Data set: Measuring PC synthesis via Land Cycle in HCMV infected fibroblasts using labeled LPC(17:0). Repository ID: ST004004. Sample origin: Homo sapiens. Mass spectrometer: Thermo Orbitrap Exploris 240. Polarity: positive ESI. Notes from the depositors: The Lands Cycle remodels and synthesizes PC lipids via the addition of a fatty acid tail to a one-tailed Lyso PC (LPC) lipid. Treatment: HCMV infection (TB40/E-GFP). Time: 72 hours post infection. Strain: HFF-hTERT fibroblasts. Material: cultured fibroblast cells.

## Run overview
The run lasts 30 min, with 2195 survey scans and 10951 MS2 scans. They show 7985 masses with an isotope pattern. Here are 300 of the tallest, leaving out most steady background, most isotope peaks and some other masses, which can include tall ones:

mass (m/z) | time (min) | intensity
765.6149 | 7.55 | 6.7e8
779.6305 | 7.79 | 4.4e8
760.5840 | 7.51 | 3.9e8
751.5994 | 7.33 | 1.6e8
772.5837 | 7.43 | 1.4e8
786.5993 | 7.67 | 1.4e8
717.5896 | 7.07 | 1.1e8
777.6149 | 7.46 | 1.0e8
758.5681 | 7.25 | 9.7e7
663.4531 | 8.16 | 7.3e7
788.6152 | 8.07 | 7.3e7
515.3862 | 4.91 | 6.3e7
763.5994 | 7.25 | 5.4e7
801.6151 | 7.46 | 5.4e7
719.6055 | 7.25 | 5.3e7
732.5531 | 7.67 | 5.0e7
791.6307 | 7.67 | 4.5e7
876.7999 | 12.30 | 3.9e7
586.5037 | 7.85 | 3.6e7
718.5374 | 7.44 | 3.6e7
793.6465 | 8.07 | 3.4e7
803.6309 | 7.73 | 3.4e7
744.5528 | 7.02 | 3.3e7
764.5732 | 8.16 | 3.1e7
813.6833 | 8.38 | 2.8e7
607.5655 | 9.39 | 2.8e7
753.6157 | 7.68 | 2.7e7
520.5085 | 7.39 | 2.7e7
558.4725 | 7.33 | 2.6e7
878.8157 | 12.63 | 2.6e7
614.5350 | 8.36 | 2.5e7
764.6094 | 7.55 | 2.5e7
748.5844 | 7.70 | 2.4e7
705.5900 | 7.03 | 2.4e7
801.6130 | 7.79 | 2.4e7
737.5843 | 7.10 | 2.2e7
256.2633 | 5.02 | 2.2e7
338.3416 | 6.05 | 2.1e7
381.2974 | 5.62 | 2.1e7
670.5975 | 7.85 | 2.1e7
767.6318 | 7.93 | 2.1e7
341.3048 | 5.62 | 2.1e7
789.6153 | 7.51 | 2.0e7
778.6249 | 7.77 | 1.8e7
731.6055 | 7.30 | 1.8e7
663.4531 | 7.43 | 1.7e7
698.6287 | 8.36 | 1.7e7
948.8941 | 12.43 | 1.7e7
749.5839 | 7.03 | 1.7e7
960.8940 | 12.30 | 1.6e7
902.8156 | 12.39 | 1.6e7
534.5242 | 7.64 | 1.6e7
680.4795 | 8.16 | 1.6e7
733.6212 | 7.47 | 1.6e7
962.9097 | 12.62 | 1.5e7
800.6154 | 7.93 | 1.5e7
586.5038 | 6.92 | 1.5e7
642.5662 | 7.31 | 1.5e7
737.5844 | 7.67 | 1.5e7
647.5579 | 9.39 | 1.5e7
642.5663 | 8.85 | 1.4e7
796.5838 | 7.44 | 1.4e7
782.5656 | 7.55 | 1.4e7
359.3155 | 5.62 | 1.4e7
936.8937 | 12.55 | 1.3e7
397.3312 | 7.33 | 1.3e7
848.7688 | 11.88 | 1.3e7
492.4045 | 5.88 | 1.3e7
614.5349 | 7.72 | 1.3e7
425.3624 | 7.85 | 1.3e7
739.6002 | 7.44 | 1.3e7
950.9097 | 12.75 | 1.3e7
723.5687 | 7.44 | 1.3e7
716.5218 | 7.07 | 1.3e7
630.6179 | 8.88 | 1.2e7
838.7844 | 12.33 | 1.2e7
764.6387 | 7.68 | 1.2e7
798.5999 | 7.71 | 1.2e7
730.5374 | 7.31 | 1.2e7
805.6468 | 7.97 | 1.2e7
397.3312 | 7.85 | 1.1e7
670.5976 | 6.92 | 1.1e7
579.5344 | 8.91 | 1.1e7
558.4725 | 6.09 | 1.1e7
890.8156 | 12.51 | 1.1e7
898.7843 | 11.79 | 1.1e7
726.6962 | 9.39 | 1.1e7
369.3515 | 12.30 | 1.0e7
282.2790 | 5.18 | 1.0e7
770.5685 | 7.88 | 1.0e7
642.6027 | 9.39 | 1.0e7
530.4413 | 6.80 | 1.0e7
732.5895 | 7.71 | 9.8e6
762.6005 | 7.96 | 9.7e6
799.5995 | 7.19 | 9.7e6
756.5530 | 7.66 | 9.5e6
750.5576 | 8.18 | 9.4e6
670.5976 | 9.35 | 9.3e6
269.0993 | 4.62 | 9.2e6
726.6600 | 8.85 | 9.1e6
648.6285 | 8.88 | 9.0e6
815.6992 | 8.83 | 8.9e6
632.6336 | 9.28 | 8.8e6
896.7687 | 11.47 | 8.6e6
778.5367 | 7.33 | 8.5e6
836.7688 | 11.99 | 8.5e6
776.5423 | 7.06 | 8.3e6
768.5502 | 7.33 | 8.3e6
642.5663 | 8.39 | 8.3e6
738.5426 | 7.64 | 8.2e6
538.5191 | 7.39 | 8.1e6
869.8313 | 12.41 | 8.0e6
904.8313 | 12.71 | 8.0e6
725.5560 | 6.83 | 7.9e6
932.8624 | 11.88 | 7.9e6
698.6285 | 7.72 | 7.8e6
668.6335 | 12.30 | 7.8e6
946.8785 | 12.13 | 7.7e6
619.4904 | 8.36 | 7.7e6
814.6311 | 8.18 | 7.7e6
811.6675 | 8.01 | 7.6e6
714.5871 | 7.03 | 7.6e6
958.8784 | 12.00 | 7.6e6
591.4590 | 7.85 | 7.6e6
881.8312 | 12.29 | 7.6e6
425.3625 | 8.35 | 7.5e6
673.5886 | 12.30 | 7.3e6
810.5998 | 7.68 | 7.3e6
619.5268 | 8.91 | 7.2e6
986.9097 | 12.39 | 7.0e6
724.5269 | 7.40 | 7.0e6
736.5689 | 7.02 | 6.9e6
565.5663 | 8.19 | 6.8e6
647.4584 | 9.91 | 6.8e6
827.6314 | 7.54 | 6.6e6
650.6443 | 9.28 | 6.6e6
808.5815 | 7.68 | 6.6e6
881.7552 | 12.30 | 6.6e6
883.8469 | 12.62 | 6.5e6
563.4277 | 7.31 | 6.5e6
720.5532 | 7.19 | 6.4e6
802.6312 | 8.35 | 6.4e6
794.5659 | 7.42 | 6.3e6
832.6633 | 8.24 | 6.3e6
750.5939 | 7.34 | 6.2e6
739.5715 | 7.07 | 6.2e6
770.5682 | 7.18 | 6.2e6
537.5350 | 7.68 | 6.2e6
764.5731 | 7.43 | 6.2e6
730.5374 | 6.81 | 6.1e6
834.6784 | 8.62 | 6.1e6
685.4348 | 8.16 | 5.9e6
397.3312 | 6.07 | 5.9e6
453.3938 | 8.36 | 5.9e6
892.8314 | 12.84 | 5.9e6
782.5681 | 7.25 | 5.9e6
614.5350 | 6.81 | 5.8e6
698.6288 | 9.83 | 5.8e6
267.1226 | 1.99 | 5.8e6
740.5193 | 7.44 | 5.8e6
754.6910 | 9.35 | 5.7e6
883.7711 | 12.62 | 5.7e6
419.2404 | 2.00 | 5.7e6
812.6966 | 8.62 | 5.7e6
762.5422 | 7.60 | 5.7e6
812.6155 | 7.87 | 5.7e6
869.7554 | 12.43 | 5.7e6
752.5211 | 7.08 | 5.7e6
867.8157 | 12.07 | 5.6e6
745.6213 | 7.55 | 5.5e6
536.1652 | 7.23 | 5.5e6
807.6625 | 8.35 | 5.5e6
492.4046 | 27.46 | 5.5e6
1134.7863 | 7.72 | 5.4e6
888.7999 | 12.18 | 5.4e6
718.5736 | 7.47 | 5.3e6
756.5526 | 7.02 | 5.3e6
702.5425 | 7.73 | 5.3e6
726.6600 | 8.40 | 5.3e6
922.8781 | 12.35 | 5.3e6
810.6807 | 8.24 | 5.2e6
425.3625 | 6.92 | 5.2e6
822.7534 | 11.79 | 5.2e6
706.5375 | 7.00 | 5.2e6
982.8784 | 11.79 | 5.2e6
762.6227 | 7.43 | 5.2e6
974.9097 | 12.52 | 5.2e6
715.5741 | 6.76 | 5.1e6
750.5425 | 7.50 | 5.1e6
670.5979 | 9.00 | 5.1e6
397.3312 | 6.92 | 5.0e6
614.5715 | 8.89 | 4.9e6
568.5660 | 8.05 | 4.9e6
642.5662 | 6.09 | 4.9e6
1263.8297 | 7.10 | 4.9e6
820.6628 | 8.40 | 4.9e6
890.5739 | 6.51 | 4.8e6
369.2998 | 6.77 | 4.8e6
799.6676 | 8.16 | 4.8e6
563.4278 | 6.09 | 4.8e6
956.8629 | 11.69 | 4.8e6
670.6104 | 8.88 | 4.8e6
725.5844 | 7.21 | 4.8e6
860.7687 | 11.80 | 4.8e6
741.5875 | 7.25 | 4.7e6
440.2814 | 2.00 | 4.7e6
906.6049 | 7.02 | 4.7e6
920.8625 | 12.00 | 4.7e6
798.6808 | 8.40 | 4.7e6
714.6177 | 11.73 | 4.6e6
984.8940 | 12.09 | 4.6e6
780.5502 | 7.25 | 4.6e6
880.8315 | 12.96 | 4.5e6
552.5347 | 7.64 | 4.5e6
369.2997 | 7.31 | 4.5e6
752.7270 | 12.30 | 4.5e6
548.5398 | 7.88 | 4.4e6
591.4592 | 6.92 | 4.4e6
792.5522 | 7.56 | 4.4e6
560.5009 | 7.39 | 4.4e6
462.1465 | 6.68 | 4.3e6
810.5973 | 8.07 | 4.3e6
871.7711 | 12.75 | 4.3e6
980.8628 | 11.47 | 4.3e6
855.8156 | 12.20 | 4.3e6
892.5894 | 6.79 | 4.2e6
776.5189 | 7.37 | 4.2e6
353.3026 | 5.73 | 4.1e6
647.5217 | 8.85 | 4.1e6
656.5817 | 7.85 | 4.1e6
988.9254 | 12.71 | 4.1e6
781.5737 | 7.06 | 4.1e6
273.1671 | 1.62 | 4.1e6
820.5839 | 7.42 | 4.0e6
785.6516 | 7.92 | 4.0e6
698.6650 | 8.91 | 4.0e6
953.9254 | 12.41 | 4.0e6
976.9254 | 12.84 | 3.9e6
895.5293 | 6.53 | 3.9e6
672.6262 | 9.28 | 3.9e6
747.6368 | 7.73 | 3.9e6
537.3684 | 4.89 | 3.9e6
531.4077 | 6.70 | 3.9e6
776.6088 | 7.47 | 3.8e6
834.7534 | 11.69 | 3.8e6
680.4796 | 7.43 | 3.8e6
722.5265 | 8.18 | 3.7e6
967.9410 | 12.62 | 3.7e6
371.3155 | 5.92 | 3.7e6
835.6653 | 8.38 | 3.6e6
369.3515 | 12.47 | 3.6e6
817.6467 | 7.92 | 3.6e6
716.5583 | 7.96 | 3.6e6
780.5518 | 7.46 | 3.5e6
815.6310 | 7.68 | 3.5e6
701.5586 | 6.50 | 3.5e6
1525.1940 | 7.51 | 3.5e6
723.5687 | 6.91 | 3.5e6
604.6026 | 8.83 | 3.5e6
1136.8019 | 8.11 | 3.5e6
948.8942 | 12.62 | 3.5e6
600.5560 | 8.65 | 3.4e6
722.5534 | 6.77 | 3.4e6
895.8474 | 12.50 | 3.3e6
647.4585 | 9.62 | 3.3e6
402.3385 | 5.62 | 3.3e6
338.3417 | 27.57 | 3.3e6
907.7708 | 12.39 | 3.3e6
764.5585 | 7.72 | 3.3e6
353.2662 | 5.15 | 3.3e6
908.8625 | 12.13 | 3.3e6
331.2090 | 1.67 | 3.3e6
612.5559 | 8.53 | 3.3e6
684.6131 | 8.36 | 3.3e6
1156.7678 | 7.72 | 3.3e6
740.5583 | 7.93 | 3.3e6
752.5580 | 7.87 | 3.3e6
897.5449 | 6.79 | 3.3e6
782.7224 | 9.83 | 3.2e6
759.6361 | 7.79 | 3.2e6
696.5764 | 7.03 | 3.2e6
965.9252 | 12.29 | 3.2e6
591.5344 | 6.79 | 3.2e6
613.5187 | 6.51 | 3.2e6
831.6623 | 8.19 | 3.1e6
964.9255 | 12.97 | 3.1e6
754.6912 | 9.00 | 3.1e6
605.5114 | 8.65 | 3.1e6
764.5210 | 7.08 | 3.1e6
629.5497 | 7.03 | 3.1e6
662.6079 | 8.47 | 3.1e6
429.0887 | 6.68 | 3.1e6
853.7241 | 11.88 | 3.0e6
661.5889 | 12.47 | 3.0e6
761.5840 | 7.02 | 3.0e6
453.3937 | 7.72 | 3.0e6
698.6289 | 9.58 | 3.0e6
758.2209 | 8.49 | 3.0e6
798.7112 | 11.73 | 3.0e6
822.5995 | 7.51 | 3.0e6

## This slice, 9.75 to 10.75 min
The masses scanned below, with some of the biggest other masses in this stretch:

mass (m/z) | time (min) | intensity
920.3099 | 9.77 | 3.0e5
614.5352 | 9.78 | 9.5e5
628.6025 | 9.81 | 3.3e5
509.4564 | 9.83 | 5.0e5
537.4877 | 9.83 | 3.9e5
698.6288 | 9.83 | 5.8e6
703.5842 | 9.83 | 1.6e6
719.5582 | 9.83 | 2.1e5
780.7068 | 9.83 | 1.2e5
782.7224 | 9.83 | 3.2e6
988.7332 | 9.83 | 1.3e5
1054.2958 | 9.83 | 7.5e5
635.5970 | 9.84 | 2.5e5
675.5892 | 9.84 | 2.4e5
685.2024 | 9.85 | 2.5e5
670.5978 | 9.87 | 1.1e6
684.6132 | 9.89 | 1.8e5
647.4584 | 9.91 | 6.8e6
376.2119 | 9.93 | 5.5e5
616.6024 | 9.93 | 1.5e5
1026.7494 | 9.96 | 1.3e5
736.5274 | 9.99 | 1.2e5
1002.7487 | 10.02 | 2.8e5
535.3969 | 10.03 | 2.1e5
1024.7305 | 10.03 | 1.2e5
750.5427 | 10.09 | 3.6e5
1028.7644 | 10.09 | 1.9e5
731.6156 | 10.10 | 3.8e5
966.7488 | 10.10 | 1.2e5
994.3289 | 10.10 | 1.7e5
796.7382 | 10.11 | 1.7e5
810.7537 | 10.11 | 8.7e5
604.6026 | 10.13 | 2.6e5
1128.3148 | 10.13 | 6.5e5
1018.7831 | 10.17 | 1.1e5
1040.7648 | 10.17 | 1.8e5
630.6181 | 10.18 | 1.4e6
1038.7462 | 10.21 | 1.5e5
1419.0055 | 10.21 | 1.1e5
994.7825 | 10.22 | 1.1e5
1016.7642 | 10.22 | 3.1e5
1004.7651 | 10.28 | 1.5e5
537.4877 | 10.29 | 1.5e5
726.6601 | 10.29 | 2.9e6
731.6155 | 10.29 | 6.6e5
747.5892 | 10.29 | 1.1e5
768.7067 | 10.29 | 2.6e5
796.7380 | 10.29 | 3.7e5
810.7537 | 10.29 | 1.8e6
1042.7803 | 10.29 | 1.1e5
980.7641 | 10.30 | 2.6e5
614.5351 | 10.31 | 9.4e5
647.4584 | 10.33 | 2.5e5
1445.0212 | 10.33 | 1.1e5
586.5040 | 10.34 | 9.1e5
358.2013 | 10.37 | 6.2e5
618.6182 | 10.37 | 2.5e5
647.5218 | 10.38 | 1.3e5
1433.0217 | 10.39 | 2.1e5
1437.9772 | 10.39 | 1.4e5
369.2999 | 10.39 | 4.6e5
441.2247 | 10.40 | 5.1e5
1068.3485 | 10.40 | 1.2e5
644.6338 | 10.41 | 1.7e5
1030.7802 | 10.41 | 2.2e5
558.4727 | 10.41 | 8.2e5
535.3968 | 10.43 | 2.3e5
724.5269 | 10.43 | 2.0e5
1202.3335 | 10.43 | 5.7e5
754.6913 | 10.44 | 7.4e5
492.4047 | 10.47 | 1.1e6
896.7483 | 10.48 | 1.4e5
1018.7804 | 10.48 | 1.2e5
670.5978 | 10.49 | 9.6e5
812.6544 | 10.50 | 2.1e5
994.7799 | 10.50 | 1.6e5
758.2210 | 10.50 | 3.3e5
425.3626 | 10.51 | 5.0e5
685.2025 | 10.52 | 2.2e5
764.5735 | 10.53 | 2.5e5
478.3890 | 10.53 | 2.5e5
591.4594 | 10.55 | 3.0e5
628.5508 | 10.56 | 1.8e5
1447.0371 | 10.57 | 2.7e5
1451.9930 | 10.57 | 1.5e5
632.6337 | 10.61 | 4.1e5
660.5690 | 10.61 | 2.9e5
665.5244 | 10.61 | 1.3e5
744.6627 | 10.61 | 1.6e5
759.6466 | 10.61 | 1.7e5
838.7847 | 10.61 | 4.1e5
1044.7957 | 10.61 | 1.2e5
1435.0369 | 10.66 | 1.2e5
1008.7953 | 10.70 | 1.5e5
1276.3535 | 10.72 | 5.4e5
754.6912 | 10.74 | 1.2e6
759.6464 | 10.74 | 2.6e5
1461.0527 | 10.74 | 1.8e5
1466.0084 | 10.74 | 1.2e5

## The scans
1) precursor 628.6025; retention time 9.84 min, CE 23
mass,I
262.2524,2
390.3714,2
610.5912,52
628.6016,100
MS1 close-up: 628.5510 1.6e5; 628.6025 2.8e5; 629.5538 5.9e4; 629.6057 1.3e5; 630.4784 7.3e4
Best ion formula, uncertain: C42H78NO2+.
Structure candidates for C42H77NO2 [M+H]+, most likely first: CCCCCC=CCC=CCCCCCCCC1(CCCCCCCC=CCC=CCCCCC)OCC(CCN(C)C)CO1, p=0.20 | CCCCCCC=CCC=CCCCCC1(CCCCCCCCC=CCC=CCCCCCCC)OCC(CCN(C)C)O1, p=0.06 | CCCCCC=CCC=CCCCCCCCCC1(CCCCCCCCC=CCC=CCCCCC)OCC(C(N)CC)O1, p=0.03 | CCCCCC=CCC=CCCCCCCCCC1(CCCCCCCCC=CCC=CCCCCC)OCC(CCNC)O1, p=0.03 | none of these, p=0.68
Peak assignments: 262.2524: C18H32N+ | 610.5912: C42H76NO+ (H2O lost) | 628.6016: precursor

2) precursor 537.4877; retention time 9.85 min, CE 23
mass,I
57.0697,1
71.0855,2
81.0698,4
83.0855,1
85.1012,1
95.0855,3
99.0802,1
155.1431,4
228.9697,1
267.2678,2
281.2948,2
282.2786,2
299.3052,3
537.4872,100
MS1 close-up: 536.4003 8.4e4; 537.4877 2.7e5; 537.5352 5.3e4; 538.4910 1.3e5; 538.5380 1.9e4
Best ion formula, uncertain: C34H65O4+.
Peak assignments: 57.0697: C4H9+ | 71.0855: C5H11+ | 81.0698: C6H9+ | 83.0855: C6H11+ | 85.1012: C6H13+ | 95.0855: C7H11+ | 99.0802: C6H11O+ | 155.1431: C10H19O+ | 267.2678: C18H35O+ | 537.4872: precursor

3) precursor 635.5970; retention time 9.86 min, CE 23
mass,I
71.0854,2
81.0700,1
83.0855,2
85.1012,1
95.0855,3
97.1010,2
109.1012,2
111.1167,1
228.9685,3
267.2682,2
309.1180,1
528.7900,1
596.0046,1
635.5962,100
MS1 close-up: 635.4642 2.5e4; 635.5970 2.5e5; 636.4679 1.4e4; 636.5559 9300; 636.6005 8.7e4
Best ion formula, uncertain: C41H79O4+.
Peak assignments: 71.0854: C5H11+ | 81.0700: C6H9+ | 83.0855: C6H11+ | 85.1012: C6H13+ | 95.0855: C7H11+ | 97.1010: C7H13+ | 109.1012: C8H13+ | 111.1167: C8H15+ | 267.2682: C18H35O+ | 635.5962: precursor

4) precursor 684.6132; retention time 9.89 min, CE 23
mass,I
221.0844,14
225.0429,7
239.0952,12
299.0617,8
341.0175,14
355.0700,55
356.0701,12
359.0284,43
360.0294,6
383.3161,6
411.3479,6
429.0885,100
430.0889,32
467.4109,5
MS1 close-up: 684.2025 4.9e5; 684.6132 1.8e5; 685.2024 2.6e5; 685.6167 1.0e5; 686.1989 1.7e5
Likely siloxane background ion. The spectrum may be mixed.

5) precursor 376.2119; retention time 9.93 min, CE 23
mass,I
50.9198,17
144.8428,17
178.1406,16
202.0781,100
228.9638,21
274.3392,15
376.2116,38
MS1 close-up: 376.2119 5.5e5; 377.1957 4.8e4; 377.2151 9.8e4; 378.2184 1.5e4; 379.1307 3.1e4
[M+NH4]+ of C21H26O5; a weak lead is Bisphenol A (2,3-dihydroxypropyl) glycidyl ether, CC(C)(c1ccc(OCC(O)CO)cc1)c1ccc(OCC2CO2)cc1 or something close to it. A better scan would help confirm this.
Structure candidates for C21H26O5 [M+NH4]+, most likely first: Bisphenol A (2,3-dihydroxypropyl) glycidyl ether, CC(C)(c1ccc(OCC(O)CO)cc1)c1ccc(OCC2CO2)cc1, p=0.31 | none of these, p=0.69
Peak assignments: 202.0781: C16H10+• | 376.2116: precursor

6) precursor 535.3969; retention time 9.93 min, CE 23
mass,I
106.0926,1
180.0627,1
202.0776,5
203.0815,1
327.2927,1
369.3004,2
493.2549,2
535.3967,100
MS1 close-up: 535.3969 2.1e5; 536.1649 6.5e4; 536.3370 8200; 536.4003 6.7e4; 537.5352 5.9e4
Best ion formula, uncertain: C30H56NaO6+. A better scan would help confirm this.

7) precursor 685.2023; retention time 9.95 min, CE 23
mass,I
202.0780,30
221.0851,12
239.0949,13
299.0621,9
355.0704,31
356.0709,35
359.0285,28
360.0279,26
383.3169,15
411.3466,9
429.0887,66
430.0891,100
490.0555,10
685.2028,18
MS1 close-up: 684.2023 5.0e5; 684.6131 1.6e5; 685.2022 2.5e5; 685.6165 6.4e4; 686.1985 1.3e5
Likely siloxane background ion. The spectrum may be mixed.

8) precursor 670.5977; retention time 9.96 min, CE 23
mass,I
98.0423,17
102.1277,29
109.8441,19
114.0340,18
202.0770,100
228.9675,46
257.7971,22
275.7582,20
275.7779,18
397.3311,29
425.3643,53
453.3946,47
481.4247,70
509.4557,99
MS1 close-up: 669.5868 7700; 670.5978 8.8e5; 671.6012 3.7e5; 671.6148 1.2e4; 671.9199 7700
Composition C40H80NO6+; not identified further.

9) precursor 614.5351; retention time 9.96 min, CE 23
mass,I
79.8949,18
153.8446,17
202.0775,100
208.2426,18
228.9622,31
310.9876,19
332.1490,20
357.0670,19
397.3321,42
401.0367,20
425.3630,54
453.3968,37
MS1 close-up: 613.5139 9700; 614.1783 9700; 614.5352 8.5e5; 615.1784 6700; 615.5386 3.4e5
Composition C36H72NO6+; not identified further. A better scan would help confirm this.

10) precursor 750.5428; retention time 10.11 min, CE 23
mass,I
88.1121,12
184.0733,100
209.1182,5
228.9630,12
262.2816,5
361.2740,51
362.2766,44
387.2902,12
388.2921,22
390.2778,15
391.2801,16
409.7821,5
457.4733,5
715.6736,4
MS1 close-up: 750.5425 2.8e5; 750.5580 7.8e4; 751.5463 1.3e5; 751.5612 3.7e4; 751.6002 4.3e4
Composition C43H77NO7P+; not identified further. A better scan would help confirm this.
Peak assignments: 88.1121: C5H14N+ | 184.0733: C5H15NO4P+ | 209.1182: C12H17O3+ | 361.2740: C23H37O3+ | 387.2902: C25H39O3+ | 390.2778: C20H41NO4P+

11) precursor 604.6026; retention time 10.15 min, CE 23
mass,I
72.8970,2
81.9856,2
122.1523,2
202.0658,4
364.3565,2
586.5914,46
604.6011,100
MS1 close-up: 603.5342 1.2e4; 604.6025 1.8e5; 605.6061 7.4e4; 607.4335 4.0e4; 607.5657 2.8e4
Best ion formula, uncertain: C40H78NO2+.
Peak assignments: 364.3565: C24H46NO+ | 586.5914: C40H76NO+ (H2O lost) | 604.6011: precursor

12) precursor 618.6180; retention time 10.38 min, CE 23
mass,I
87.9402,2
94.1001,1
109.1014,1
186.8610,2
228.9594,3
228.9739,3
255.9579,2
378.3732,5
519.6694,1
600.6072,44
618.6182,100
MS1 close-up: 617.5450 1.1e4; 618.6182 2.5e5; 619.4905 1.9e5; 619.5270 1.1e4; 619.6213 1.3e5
Best ion formula, uncertain: C41H80NO2+.
Structure candidates for C41H79NO2 [M+H]+, most likely first: CCCCCC=CCC=CCCCCCCCC1OC(CCN(C)C)OC1CCCCCCCCCCCCCCCCC, p=0.11 | CCCCCC=CCCCC(CCCC=CCCCCC)C(CC(CCCC)CCCCCC)C(CCCN(C)C)C(=O)O, p=0.04 | none of these, p=0.85
Peak assignments: 378.3732: C25H48NO+ | 600.6072: C41H78NO+ (H2O lost) | 618.6182: precursor

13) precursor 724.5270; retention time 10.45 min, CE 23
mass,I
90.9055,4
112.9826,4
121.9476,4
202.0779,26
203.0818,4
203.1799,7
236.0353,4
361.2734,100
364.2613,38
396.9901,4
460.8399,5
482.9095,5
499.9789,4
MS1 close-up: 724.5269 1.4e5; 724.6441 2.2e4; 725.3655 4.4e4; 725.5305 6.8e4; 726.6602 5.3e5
Composition C41H75NO7P+; not identified further.
Peak assignments: 203.1799: C15H23+ | 361.2734: C23H37O3+ | 364.2613: C18H39NO4P+

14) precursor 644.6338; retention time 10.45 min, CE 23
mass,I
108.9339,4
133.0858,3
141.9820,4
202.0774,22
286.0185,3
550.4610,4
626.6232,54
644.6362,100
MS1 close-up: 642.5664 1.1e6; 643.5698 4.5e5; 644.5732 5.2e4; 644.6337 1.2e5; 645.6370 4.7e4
Best ion formula, uncertain: C43H82NO2+.
Peak assignments: 626.6232: C43H80NO+ (H2O lost) | 644.6362: precursor

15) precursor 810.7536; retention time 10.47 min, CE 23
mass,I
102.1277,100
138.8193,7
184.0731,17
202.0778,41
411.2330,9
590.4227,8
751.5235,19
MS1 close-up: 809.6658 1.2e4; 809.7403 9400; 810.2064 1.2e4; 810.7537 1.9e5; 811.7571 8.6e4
Composition C50H100NO6+; not identified further.

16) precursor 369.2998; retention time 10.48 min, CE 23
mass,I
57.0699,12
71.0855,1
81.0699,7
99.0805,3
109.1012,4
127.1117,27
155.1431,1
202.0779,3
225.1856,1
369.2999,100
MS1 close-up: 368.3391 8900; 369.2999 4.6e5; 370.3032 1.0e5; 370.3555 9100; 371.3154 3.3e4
Composition C22H41O4+; not identified further. Likely class: Fatty Acyls. Possibly formed in the source.
Peak assignments: 57.0699: C4H9+ | 71.0855: C5H11+ | 81.0699: C6H9+ | 99.0805: C6H11O+ | 109.1012: C8H13+ | 127.1117: C8H15O+ | 155.1431: C10H19O+ | 369.2999: precursor

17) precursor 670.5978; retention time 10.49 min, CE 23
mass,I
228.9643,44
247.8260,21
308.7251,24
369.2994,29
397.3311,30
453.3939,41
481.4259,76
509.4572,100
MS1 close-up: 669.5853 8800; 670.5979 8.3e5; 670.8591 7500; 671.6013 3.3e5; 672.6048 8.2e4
Best ion formula, uncertain: C40H80NO6+.
Peak assignments: 369.2994: C22H41O4+ | 397.3311: C24H45O4+ | 453.3939: C28H53O4+ | 481.4259: C30H57O4+ | 509.4572: C32H61O4+

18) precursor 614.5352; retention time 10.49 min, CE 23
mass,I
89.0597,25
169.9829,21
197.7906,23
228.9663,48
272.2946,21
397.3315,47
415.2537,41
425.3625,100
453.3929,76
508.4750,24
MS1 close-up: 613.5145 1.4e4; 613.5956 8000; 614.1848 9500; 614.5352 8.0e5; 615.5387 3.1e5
Composition C36H72NO6+; not identified further.
Peak assignments: 272.2946: C17H38NO+ | 397.3315: C24H45O4+ | 425.3625: C26H49O4+ | 453.3929: C28H53O4+

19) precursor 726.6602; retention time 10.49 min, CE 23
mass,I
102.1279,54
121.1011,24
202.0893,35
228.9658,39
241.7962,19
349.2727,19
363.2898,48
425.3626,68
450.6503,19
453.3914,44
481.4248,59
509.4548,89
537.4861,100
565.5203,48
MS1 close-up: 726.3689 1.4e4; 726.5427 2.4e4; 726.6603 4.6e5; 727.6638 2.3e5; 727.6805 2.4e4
Composition C44H88NO6+; not identified further.
Peak assignments: 121.1011: C9H13+ | 349.2727: C22H37O3+ | 363.2898: C23H39O3+ | 425.3626: C26H49O4+ | 481.4248: C30H57O4+ | 509.4548: C32H61O4+ | 537.4861: C34H65O4+ | 565.5203: C36H69O4+

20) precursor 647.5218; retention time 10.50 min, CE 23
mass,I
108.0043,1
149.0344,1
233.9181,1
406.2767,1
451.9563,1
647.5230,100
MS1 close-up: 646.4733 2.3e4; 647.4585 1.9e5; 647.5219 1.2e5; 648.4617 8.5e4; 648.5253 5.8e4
Composition C38H72NaO6+; not identified further. This ion alone may not settle the call. The spectrum may be mixed.

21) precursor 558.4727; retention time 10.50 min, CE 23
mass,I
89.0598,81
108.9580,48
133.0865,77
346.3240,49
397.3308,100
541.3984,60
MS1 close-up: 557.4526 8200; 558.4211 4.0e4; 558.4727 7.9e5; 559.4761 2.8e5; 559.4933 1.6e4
Ion C32H64NO6+, likely [M+NH4]+ of C32H60O6; structure open.
Peak assignments: 397.3308: C24H45O4+

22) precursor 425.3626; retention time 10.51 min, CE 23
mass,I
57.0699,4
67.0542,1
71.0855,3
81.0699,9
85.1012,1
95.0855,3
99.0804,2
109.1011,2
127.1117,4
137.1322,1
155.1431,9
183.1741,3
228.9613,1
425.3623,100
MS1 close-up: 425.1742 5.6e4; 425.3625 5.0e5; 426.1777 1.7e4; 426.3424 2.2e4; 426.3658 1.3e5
Composition C26H49O4+; not identified further. Possibly formed in the source.
Peak assignments: 57.0699: C4H9+ | 67.0542: C5H7+ | 71.0855: C5H11+ | 81.0699: C6H9+ | 85.1012: C6H13+ | 95.0855: C7H11+ | 99.0804: C6H11O+ | 109.1011: C8H13+ | 127.1117: C8H15O+ | 137.1322: C10H17+ | 155.1431: C10H19O+ | 183.1741: C12H23O+ | 425.3623: precursor

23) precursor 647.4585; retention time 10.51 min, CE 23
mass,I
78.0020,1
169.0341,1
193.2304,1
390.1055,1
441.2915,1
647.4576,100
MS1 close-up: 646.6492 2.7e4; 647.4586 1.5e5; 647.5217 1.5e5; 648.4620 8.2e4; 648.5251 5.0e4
[M+H]+ of C42H63O3P; best candidate, uncertain: Irgafos 168, CC(C)(C)c1ccc(OP(Oc2ccc(C(C)(C)C)cc2C(C)(C)C)Oc2ccc(C(C)(C)C)cc2C(C)(C)C)c(C(C)(C)C)c1. The spectrum may be mixed.

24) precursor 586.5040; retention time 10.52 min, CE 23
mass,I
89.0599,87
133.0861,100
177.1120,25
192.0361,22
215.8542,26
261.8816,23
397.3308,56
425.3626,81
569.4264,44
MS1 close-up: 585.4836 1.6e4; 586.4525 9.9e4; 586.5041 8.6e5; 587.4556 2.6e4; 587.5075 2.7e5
Best ion formula, uncertain: C34H68NO6+.
Peak assignments: 397.3308: C24H45O4+ | 425.3626: C26H49O4+

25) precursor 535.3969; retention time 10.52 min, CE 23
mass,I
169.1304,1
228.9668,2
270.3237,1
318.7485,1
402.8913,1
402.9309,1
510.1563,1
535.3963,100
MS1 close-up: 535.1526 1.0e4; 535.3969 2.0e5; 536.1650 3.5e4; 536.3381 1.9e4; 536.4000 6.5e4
Best ion formula, uncertain: C30H56NaO6+. This ion alone may not settle the call.

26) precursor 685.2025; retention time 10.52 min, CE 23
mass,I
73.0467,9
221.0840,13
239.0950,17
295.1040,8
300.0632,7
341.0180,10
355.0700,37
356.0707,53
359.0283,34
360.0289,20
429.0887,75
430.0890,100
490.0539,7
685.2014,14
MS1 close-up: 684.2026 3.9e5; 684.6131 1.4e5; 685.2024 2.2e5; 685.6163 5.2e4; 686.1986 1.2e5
Likely siloxane background ion. The spectrum may be mixed.

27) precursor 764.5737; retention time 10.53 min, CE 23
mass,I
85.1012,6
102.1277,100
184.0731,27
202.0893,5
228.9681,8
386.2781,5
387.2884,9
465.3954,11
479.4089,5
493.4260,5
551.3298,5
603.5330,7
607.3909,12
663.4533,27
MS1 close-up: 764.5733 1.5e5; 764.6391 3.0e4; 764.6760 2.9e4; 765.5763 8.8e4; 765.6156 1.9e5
No confident formula. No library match.

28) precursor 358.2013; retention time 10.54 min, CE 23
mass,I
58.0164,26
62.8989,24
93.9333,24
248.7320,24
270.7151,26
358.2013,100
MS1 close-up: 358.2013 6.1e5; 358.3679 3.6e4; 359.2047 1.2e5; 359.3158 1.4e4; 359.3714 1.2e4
Best ion formula, uncertain: C21H28NO4+. A better scan would help confirm this.

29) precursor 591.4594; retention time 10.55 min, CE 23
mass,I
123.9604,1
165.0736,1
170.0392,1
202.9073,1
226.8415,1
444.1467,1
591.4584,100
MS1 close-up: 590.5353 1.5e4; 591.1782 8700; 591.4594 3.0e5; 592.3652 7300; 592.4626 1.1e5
Best ion formula, uncertain: C34H64NaO6+. A better scan would help confirm this.

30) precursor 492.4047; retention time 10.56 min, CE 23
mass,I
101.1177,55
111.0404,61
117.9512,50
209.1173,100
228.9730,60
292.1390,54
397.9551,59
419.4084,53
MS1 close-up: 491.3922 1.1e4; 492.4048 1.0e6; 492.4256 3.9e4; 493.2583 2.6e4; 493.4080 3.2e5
Best ion formula, uncertain: C30H54NO4+. Much of the strong signal is not assigned to this ion.

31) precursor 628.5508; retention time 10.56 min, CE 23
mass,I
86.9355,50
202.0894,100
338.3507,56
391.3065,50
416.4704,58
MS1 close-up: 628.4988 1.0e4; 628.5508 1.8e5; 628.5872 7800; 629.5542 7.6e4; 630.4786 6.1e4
Best ion formula, uncertain: C37H74NO6+. Much of the strong signal is not assigned to this ion.

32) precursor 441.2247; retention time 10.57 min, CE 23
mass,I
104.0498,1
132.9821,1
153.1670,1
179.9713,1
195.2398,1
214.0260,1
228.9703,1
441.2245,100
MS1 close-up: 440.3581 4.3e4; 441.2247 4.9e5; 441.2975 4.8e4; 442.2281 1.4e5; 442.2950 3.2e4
Best ion formula, uncertain: C24H34NaO6+. This ion alone may not settle the call.

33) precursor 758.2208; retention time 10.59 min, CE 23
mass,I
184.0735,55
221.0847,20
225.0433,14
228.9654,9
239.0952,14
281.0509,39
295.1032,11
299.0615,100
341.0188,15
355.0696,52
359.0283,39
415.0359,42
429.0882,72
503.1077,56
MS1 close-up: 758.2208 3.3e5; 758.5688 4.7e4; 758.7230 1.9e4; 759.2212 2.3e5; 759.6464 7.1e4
No confident formula. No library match.

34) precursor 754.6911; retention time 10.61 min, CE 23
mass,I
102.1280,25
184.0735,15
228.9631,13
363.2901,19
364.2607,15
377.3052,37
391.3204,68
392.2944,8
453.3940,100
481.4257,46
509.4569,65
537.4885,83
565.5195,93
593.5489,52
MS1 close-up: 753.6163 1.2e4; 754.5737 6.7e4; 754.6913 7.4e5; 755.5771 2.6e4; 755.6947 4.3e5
Composition C46H92NO6+; not identified further. Likely class: Glycerolipids.
Peak assignments: 363.2901: C23H39O3+ | 364.2607: C22H36O4+• | 377.3052: C24H41O3+ | 391.3204: C25H43O3+ | 453.3940: C28H53O4+ | 481.4257: C30H57O4+ | 509.4569: C32H61O4+ | 537.4885: C34H65O4+ | 565.5195: C36H69O4+ | 593.5489: C38H73O4+

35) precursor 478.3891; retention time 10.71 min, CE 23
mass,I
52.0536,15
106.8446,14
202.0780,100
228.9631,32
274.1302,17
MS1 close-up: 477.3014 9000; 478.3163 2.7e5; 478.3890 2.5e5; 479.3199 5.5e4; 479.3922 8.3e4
Best ion formula, uncertain: C29H52NO4+. The spectrum may be mixed.

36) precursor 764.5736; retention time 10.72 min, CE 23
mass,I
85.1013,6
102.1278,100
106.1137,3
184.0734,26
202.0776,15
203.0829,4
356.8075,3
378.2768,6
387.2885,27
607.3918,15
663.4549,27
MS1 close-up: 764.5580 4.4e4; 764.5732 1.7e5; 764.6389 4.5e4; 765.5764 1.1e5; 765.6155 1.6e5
No confident formula. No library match.

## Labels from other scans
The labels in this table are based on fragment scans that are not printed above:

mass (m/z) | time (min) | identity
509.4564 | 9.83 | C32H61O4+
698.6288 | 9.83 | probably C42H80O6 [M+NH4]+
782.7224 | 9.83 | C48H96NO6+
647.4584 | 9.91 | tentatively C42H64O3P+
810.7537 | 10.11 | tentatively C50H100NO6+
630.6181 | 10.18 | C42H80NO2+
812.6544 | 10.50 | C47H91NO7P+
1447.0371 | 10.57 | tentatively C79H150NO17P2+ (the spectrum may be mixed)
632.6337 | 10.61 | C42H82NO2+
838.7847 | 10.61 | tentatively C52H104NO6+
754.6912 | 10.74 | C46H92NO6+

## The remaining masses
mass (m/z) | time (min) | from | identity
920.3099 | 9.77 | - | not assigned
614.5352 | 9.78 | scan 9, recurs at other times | probably C36H72NO6+ (perhaps background, or a peak's tail)
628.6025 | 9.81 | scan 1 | tentatively C42H78NO2+
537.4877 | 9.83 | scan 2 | tentatively C34H65O4+
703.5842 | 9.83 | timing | probably [M+Na]+ of the molecule that gives 698.6288 (C42H80O6)
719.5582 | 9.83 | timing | probably [M+K]+ of the molecule that gives 698.6288 (C42H80O6)
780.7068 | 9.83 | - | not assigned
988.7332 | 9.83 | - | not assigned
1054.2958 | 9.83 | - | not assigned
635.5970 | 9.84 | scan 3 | tentatively C41H79O4+
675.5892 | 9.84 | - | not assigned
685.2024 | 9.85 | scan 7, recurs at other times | probably a siloxane background ion (perhaps background, or a peak's tail)
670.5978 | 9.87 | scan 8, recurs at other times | probably C40H80NO6+ (perhaps background, or a peak's tail)
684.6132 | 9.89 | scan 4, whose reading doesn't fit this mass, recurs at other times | not assigned (perhaps background, or a peak's tail)
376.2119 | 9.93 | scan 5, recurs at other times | tentatively Bisphenol A (2,3-dihydroxypropyl) glycidyl ether or an isomer, C21H26O5 [M+NH4]+, usually a lab contaminant (perhaps background, or a peak's tail)
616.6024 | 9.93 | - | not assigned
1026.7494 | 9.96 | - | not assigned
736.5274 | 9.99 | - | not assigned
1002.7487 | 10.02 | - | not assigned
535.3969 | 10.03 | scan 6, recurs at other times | tentatively C30H56NaO6+ (perhaps background, or a peak's tail)
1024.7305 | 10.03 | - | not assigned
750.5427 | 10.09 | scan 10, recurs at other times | probably C43H77NO7P+ (perhaps background, or a peak's tail)
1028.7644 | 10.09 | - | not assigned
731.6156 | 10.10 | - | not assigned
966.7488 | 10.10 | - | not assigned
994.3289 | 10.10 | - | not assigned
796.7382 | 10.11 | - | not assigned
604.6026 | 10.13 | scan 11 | tentatively C40H78NO2+
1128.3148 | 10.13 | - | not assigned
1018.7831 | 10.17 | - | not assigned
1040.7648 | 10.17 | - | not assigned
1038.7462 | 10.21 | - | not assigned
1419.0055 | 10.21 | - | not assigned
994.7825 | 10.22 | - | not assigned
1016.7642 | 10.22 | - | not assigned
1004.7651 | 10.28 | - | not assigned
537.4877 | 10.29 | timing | probably an in-source fragment of the molecule that gives 726.6601 (C44H84O6)
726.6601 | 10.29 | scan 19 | C44H88NO6+, which with 731.6155, 747.5892 and 537.4877 fits [M+NH4]+ of C44H84O6
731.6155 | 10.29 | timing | probably [M+Na]+ of the molecule that gives 726.6601 (C44H84O6)
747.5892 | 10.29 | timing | probably [M+K]+ of the molecule that gives 726.6601 (C44H84O6)
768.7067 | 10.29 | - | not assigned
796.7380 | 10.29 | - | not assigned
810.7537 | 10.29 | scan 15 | C50H100NO6+
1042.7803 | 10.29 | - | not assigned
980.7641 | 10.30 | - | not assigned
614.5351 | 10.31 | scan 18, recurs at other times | C36H72NO6+ (perhaps background, or a peak's tail)
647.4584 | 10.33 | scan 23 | tentatively Irgafos 168, C42H63O3P [M+H]+ (the spectrum may be mixed), usually a lab contaminant
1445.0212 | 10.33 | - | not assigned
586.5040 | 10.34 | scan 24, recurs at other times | tentatively C34H68NO6+ (perhaps background, or a peak's tail)
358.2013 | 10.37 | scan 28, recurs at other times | tentatively C21H28NO4+ (perhaps background, or a peak's tail)
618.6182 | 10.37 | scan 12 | tentatively C41H80NO2+
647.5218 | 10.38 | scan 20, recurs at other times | probably C38H72NaO6+ (the spectrum may be mixed) (perhaps background, or a peak's tail)
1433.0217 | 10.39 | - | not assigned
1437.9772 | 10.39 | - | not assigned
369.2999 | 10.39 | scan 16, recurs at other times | C22H41O4+ (perhaps background, or a peak's tail)
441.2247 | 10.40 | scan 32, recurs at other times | tentatively C24H34NaO6+ (perhaps background, or a peak's tail)
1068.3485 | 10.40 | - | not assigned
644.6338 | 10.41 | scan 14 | tentatively C43H82NO2+
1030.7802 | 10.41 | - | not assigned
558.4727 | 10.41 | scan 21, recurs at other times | probably C32H60O6 [M+NH4]+ (perhaps background, or a peak's tail)
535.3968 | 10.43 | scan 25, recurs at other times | tentatively C30H56NaO6+ (perhaps background, or a peak's tail)
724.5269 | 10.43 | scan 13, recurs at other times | C41H75NO7P+ (perhaps background, or a peak's tail)
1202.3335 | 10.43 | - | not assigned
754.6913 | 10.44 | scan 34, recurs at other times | C46H92NO6+ (perhaps background, or a peak's tail)
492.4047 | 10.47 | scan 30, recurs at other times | tentatively C30H54NO4+ (the spectrum may be mixed) (perhaps background, or a peak's tail)
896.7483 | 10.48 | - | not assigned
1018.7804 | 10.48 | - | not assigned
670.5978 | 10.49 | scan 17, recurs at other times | tentatively C40H80NO6+ (perhaps background, or a peak's tail)
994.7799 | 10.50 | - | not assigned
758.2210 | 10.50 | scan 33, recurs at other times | not assigned (perhaps background, or a peak's tail)
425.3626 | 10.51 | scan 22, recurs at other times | C26H49O4+ (perhaps background, or a peak's tail)
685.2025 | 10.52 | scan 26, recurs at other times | probably a siloxane background ion (perhaps background, or a peak's tail)
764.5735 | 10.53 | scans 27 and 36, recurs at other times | not assigned (perhaps background, or a peak's tail)
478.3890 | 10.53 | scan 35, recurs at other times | tentatively C29H52NO4+ (the spectrum may be mixed) (perhaps background, or a peak's tail)
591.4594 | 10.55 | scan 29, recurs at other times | tentatively C34H64NaO6+ (perhaps background, or a peak's tail)
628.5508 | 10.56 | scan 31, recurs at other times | tentatively C37H74NO6+ (the spectrum may be mixed) (perhaps background, or a peak's tail)
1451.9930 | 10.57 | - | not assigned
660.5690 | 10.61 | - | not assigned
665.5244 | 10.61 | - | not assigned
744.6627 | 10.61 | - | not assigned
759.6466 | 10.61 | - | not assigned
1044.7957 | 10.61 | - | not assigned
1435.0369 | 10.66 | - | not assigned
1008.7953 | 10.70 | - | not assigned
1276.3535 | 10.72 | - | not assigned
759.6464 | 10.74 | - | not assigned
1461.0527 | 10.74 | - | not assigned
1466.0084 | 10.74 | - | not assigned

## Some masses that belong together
- At 9.83 min, 3 masses probably come from one molecule, C42H80O6: 698.6288 [M+NH4]+, 703.5842 [M+Na]+ and 719.5582 [M+K]+.
- At 10.29 min, 4 masses probably come from one molecule, C44H84O6: 726.6601 [M+NH4]+, 731.6155 [M+Na]+, 747.5892 [M+K]+ and 537.4877 fragment.